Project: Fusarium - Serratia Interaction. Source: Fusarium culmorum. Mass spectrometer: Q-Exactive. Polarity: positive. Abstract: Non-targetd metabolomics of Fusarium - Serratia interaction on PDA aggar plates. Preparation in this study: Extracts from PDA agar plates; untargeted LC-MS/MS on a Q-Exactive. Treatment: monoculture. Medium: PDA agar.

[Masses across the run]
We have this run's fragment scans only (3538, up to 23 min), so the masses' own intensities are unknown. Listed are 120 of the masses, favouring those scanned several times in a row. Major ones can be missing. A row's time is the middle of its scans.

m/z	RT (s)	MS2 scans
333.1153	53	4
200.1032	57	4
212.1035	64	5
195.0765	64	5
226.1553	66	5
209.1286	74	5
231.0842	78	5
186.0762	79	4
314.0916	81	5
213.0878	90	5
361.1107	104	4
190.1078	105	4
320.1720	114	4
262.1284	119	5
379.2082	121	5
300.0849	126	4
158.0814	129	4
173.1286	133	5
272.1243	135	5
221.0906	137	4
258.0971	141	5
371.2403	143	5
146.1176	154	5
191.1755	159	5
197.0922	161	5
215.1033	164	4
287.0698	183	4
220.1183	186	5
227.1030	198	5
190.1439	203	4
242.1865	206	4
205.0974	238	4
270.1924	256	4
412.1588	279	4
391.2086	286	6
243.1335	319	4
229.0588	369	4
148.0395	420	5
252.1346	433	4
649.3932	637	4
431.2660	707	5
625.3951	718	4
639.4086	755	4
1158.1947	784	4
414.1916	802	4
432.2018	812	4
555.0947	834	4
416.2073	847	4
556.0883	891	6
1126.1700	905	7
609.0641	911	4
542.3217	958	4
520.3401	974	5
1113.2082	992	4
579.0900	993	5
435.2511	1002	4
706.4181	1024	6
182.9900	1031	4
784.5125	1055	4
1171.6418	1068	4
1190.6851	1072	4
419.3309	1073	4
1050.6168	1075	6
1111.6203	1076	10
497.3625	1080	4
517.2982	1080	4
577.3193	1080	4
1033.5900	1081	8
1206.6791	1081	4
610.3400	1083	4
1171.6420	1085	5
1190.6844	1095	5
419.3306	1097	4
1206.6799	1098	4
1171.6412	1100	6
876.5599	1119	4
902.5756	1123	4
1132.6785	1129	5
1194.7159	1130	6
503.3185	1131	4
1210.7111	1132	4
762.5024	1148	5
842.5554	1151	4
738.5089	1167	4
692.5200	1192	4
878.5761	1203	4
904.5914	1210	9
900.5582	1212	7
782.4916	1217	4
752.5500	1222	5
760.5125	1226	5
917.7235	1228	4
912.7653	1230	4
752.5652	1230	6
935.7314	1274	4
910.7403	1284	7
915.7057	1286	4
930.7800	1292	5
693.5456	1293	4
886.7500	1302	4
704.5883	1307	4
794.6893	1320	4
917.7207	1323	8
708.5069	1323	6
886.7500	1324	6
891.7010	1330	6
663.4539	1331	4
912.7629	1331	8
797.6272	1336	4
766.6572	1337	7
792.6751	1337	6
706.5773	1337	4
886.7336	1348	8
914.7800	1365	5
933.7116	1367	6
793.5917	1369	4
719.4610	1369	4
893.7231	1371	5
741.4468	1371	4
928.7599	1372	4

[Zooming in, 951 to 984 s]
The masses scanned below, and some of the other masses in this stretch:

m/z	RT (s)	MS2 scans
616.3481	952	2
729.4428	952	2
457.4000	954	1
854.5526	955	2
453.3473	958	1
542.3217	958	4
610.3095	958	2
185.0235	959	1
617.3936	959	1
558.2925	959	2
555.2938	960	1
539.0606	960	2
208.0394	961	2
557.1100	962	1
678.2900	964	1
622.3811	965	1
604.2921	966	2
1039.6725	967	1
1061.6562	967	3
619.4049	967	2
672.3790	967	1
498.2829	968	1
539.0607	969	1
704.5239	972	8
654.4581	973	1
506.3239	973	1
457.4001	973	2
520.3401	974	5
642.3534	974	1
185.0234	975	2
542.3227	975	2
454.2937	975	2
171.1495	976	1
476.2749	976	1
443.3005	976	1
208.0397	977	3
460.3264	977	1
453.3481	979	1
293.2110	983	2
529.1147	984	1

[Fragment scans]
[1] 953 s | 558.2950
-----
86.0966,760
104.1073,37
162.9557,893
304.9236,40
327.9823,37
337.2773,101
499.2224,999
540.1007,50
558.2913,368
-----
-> Likely formula C26H50NO7P ([M+K]+, ion C26H50KNO7P+).
Peaks:
- 558.2913: C26H50KNO7P+ precursor
- 499.2224: C23H41KO7P+ (loss of C3H9N)
- 337.2773: C24H35N+•
- 162.9557: C2H5KO4P+
- 86.0966: C5H12N+

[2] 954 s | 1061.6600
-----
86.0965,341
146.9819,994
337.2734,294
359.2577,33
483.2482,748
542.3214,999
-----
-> The ion is C52H100N2NaO14P2+. Class: Glycerophospholipids.
Peaks:
- 146.9819: C2H5NaO4P+
- 86.0965: C5H12N+

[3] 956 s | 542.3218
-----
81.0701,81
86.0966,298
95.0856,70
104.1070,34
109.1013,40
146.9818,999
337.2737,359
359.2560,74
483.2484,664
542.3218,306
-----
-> The ion is C26H50NNaO7P+. Class: Glycerophospholipids.
Peaks:
- 542.3218: C26H50NNaO7P+ precursor
- 483.2484: C23H41NaO7P+ (loss of C3H9N)
- 359.2560: C21H36NaO3+ (loss of C5H14NO4P)
- 337.2737: C21H37O3+
- 146.9818: C2H5NaO4P+
- 95.0856: C7H11+
- 86.0966: C5H12N+
- 81.0701: C6H9+

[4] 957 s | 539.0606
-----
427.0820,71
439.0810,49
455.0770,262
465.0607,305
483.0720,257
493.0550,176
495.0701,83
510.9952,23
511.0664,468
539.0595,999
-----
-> Precursor loses CO to 511.0664, CO2 to 495.0701, CH2O2 to 493.0550, C2H2O3 to 465.0607. Tentative formulas, best first: C21H19N2O13S+, score 0.29.

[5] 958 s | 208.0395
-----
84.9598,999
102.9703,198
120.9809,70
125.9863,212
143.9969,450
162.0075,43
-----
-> Likely calcium adduct ion: CaC7H10N3O2+.

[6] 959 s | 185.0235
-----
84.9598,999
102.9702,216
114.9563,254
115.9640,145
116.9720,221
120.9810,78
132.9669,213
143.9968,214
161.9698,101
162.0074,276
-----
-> Likely inorganic or metal-containing ion.

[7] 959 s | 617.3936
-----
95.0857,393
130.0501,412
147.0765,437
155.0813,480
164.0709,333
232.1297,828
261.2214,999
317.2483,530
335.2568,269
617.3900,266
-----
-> Likely formula C33H52N4O7 ([M+H]+, ion C33H53N4O7+).
Peaks:
- 617.3900: C33H53N4O7+ precursor
- 317.2483: C21H33O2+
- 261.2214: C18H29O+
- 232.1297: C9H18N3O4+
- 164.0709: C9H10NO2+
- 155.0813: C7H11N2O2+
- 147.0765: C5H11N2O3+
- 130.0501: C5H8NO3+
- 95.0857: C7H11+

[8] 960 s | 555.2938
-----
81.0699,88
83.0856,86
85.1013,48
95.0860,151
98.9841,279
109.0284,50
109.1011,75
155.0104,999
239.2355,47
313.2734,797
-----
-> Probably LPI 16:0, C25H49O12P, as [M+H-H2O]+.
Peaks:
- 313.2734: C19H37O3+
- 155.0104: C3H8O5P+
- 109.1011: C8H13+
- 109.0284: C6H5O2+
- 98.9841: H4O4P+
- 95.0860: C7H11+
- 85.1013: C6H13+
- 83.0856: C6H11+
- 81.0699: C6H9+

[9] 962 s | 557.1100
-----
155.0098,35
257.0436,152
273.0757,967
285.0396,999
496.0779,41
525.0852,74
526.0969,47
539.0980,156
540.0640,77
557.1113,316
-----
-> Likely formula C30H20O11 ([M+H]+, ion C30H21O11+).
Peaks:
- 557.1113: C30H21O11+ precursor
- 539.0980: C30H19O10+ (loss of H2O)
- 285.0396: C15H9O6+
- 273.0757: C15H13O5+
- 257.0436: C14H9O5+

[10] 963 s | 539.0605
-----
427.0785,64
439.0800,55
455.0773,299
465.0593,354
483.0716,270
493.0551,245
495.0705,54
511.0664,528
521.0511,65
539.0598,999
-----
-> Precursor loses H2O to 521.0511, CO to 511.0664, CH2O2 to 493.0551, C2H2O3 to 465.0593. Tentative formulas, best first: C27H16NaO11+, score 0.13.

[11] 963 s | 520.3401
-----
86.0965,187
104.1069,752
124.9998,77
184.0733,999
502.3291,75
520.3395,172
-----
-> [M+H]+ of LPC 18:2, C26H50NO7P (rule-based lipid annotation). Double-bond position and branching are not determined.
Peaks:
- 520.3395: C26H51NO7P+ precursor
- 502.3291: C26H49NO6P+ (loss of H2O)
- 184.0733: C5H15NO4P+
- 124.9998: C2H6O4P+
- 104.1069: C5H14NO+
- 86.0965: C5H12N+

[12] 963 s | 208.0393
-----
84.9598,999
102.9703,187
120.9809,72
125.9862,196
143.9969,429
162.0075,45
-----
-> Likely calcium adduct ion: CaC7H10N3O2+.

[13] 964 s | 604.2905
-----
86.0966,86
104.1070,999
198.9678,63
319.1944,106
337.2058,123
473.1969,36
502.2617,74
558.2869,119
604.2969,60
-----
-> Precursor loses CH2O2 to 558.2869. Small ions: 104.1070 C5H14NO+, 86.0966 C5H12N+. Possible markers: 104.1070 (choline).

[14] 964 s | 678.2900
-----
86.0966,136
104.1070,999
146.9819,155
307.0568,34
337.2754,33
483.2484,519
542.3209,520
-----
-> Small ions: 104.1070 C5H14NO+, 86.0966 C5H12N+. Possible markers: 104.1070 (choline).

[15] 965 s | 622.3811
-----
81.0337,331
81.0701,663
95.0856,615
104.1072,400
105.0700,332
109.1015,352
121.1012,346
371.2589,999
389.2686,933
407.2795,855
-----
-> The ion is C30H56NO12+.
Peaks:
- 121.1012: C9H13+
- 109.1015: C8H13+
- 105.0700: C8H9+
- 95.0856: C7H11+
- 81.0701: C6H9+
- 81.0337: C5H5O+

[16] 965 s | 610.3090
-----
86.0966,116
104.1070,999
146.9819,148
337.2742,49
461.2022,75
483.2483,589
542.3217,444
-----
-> Small ions: 104.1070 C5H14NO+, 86.0966 C5H12N+. Possible markers: 104.1070 (choline).

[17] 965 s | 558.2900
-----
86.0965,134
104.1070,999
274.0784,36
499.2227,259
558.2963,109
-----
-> Small ions: 104.1070 C5H14NO+, 86.0965 C5H12N+. Possible markers: 104.1070 (choline).

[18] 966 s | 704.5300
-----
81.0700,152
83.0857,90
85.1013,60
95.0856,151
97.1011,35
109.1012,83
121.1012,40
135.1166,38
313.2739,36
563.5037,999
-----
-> Tentative formulas, best first: C38H74NO10+, score 0.72. Assuming C38H74NO10+: peaks explained: 563.5037 C36H67O4+, 121.1012 C9H13+, 109.1012 C8H13+, 95.0856 C7H11+, 85.1013 C6H13+, 83.0857 C6H11+, 81.0700 C6H9+.

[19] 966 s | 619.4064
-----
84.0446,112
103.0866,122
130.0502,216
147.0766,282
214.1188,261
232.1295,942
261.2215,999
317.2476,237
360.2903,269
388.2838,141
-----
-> Small ions: 147.0766 C5H11N2O3+, 130.0502 C5H8NO3+, 103.0866 C4H11N2O+, 84.0446 C4H6NO+. Tentative formulas, best first: C33H55N4O7+, score 0.49.

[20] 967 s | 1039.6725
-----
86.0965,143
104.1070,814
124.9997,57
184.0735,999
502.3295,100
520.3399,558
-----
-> Ion formula probably C52H101N2O14P2+. Class: Glycerophospholipids.
Peaks:
- 184.0735: C5H15NO4P+
- 124.9997: C2H6O4P+
- 104.1070: C5H14NO+
- 86.0965: C5H12N+

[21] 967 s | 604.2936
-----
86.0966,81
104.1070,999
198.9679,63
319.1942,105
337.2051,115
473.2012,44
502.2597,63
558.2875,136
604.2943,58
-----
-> Precursor loses CH2O2 to 558.2875. Small ions: 104.1070 C5H14NO+, 86.0966 C5H12N+. Possible markers: 104.1070 (choline).

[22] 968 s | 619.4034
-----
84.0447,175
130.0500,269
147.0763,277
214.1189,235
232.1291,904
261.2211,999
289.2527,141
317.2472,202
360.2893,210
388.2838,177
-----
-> Small ions: 147.0763 C5H11N2O3+, 130.0500 C5H8NO3+, 84.0447 C4H6NO+. Possible markers: 84.0447 (glutamate or glutamine fragment). Tentative formulas, best first: C28H55N6O9+, score 0.08.

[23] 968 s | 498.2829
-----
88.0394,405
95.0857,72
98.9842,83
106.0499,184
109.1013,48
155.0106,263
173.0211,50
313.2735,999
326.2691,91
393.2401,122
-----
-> A weak lead: LPS 16:0, C22H44NO9P, [M+H]+.
Peaks:
- 393.2401: C19H38O6P+ (loss of C3H7NO3)
- 326.2691: C19H36NO3+ (loss of C3H9O6P)
- 313.2735: C19H37O3+ (loss of C3H8NO6P)
- 173.0211: C3H10O6P+
- 155.0106: C3H8O5P+
- 109.1013: C8H13+
- 106.0499: C3H8NO3+
- 98.9842: H4O4P+
- 95.0857: C7H11+
- 88.0394: C3H6NO2+

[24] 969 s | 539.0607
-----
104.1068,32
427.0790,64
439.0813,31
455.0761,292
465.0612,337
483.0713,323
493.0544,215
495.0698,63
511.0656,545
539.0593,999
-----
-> Precursor loses CO to 511.0656, CO2 to 495.0698, CH2O2 to 493.0544, C2H2O3 to 465.0612. Small ions: 104.1068 C5H14NO+. Tentative formulas, best first: C21H19N2O13S+, score 0.27.

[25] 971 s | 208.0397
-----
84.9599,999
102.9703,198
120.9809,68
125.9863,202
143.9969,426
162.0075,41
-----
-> Likely calcium adduct ion: CaC7H10N3O2+.

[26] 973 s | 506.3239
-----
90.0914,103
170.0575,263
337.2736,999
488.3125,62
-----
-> Tentatively CCCCCC=CCC=CCCCCCCCC(=O)OC(CO)COP(=O)(O)OCCN(C)C or a related isomer (C25H48NO7P, [M+H]+). Class: Glycerophospholipids.
Peaks:
- 488.3125: C25H47NO6P+ (loss of H2O)
- 337.2736: C21H37O3+ (loss of C4H12NO4P)
- 170.0575: C4H13NO4P+
- 90.0914: C4H12NO+

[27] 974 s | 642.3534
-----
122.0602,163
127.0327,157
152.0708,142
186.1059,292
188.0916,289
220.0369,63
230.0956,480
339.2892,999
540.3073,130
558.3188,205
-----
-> Small ions: 152.0708 C8H10NO2+, 122.0602 C7H8NO+.

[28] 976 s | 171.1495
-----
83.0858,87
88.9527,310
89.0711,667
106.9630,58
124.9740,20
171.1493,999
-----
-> Likely formula C9H18N2O ([M+H]+, ion C9H19N2O+).
Structure candidates for C9H18N2O [M+H]+, most likely first:
- 3-Cyclohexyl-1,1-dimethylurea, CN(C)C(=O)NC1CCCCC1, p=6%
- N-ethyl-4,4,6-trimethyl-1,3-oxazinan-2-imine, CCN=C1NC(C)(C)CC(C)O1, p=4%
- other, p=90%
Peaks:
- 171.1493: C9H19N2O+ precursor
- 89.0711: C3H9N2O+ (loss of C6H10)
- 83.0858: C6H11+ (loss of C3H8N2O)

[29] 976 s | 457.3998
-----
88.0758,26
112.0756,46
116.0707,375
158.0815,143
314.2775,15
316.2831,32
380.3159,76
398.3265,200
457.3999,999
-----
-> The ion is C26H53N2O4+.
Peaks:
- 457.3999: C26H53N2O4+ precursor
- 398.3265: C23H44NO4+ (loss of C3H9N)
- 380.3159: C23H42NO3+
- 158.0815: C7H12NO3+
- 116.0707: C5H10NO2+
- 112.0756: C6H10NO+
- 88.0758: C4H10NO+

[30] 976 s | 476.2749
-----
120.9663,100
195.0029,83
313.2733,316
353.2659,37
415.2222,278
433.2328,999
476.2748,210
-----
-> [M+Na]+ of LPE 16:0, C21H44NO7P; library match, given at the level the spectrum supports.
Peaks:
- 476.2748: C21H44NNaO7P+ precursor
- 433.2328: C19H39NaO7P+ (loss of C2H5N)
- 415.2222: C19H37NaO6P+ (loss of C2H7NO)
- 353.2659: C19H38NaO4+ (loss of C2H6NO3P)
- 313.2733: C19H37O3+ (loss of C2H7NNaO4P)
- 195.0029: C3H9NaO6P+

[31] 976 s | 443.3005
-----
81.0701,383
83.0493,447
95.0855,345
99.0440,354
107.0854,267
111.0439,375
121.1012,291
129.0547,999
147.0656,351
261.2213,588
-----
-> A weak lead: FA 18:3 ester of mannitol, C24H42O7, [M+H]+.
Peaks:
- 261.2213: C18H29O+ (loss of C6H14O6)
- 147.0656: C6H11O4+
- 129.0547: C6H9O3+
- 121.1012: C9H13+
- 111.0439: C6H7O2+
- 107.0854: C8H11+
- 99.0440: C5H7O2+
- 95.0855: C7H11+
- 83.0493: C5H7O+
- 81.0701: C6H9+

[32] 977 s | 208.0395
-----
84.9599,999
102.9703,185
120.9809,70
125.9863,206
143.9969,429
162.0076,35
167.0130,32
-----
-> Likely calcium adduct ion: CaC7H10N3O2+.

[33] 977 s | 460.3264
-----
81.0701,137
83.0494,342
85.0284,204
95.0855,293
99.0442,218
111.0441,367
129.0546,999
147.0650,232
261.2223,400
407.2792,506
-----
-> Elutes with scan 31, and the two masses fit one molecule, C24H42O7, as [M+H]+ there and [M+NH4]+ here. A weak lead: FA 18:3 ester of mannitol, C24H42O7, [M+NH4]+.
Peaks:
- 407.2792: C24H39O5+ (loss of 2 H2O + NH3)
- 147.0650: C6H11O4+
- 129.0546: C6H9O3+
- 111.0441: C6H7O2+
- 99.0442: C5H7O2+
- 95.0855: C7H11+
- 85.0284: C4H5O2+
- 83.0494: C5H7O+
- 81.0701: C6H9+

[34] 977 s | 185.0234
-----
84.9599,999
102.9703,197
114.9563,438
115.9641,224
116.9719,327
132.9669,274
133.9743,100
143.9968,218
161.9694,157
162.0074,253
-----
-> Likely inorganic or metal-containing ion.

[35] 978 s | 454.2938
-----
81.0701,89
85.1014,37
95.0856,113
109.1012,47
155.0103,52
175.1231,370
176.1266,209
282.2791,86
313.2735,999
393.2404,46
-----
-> Comes out with scan 30, and together they fit one molecule, C21H44NO7P, as [M+Na]+ there and [M+H]+ here. LPE 16:0, C21H44NO7P, [M+H]+; lysophosphatidylethanolamine by its class-specific fragments.
Peaks:
- 393.2404: C19H38O6P+ (loss of C2H7NO)
- 313.2735: C19H37O3+ (loss of C2H8NO4P)
- 282.2791: C18H36NO+ (loss of C3H9O6P)
- 155.0103: C3H8O5P+
- 109.1012: C8H13+
- 95.0856: C7H11+
- 81.0701: C6H9+

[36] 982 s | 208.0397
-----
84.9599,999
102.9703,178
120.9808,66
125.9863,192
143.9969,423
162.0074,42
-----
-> Likely calcium adduct ion: CaC7H10N3O2+.

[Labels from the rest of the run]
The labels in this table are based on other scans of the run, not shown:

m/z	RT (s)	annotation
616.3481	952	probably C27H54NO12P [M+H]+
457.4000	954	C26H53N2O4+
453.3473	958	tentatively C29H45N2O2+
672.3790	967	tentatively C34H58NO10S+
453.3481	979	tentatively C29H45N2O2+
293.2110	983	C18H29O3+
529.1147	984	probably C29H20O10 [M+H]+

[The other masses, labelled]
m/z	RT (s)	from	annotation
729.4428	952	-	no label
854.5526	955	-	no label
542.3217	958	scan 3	C26H50NNaO7P+
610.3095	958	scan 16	no label
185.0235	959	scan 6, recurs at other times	probably an inorganic or metal-containing ion (perhaps background, or a peak's tail)
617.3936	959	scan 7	probably C33H52N4O7 [M+H]+
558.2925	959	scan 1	probably C26H50NO7P [M+K]+
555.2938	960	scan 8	likely LPI 16:0, C25H49O12P [M+H-H2O]+
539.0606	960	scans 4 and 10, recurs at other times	no label (perhaps background, or a peak's tail)
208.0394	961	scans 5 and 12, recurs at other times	probably a calcium adduct ion (perhaps background, or a peak's tail)
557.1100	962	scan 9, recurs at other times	probably C30H20O11 [M+H]+ (perhaps background, or a peak's tail)
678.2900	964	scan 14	no label
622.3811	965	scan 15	C30H56NO12+
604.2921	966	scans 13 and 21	no label
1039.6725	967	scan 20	tentatively C52H101N2O14P2+
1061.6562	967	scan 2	C52H100N2NaO14P2+
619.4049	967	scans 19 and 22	no label
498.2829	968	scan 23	tentatively LPS 16:0, C22H44NO9P [M+H]+
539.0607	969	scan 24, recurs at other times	no label (perhaps background, or a peak's tail)
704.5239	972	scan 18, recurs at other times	no label (perhaps background, or a peak's tail)
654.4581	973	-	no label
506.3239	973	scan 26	tentatively CCCCCC=CCC=CCCCCCCCC(=O)OC(CO)COP(=O)(O)OCCN(C)C or an isomer, C25H48NO7P [M+H]+
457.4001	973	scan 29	C26H53N2O4+
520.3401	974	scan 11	LPC 18:2, C26H50NO7P [M+H]+
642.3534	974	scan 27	no label
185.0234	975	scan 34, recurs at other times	probably an inorganic or metal-containing ion (perhaps background, or a peak's tail)
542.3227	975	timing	probably [M+Na]+ of the molecule that gives 520.3401 (LPC 18:2)
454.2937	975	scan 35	LPE 16:0, C21H44NO7P [M+H]+
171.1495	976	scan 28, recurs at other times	probably C9H18N2O [M+H]+ (perhaps background, or a peak's tail)
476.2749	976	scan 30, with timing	probably [M+Na]+ of the molecule that gives 454.2937 (LPE 16:0)
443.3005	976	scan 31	tentatively FA 18:3 ester of mannitol, C24H42O7 [M+H]+
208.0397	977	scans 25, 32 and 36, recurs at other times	probably a calcium adduct ion (perhaps background, or a peak's tail)
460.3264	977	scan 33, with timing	probably [M+NH4]+ of the molecule that gives 443.3005 (tentatively FA 18:3 ester of mannitol)

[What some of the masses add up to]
- At 974 s, 2 masses probably come from one molecule, LPC 18:2 (C26H50NO7P): 520.3401 [M+H]+ and 542.3227 [M+Na]+.
- At 975 s, 2 masses probably come from one molecule, LPE 16:0 (C21H44NO7P): 454.2937 [M+H]+ and 476.2749 [M+Na]+.
- At 976 s, 2 masses probably come from one molecule, tentatively FA 18:3 ester of mannitol (C24H42O7): 443.3005 [M+H]+ and 460.3264 [M+NH4]+.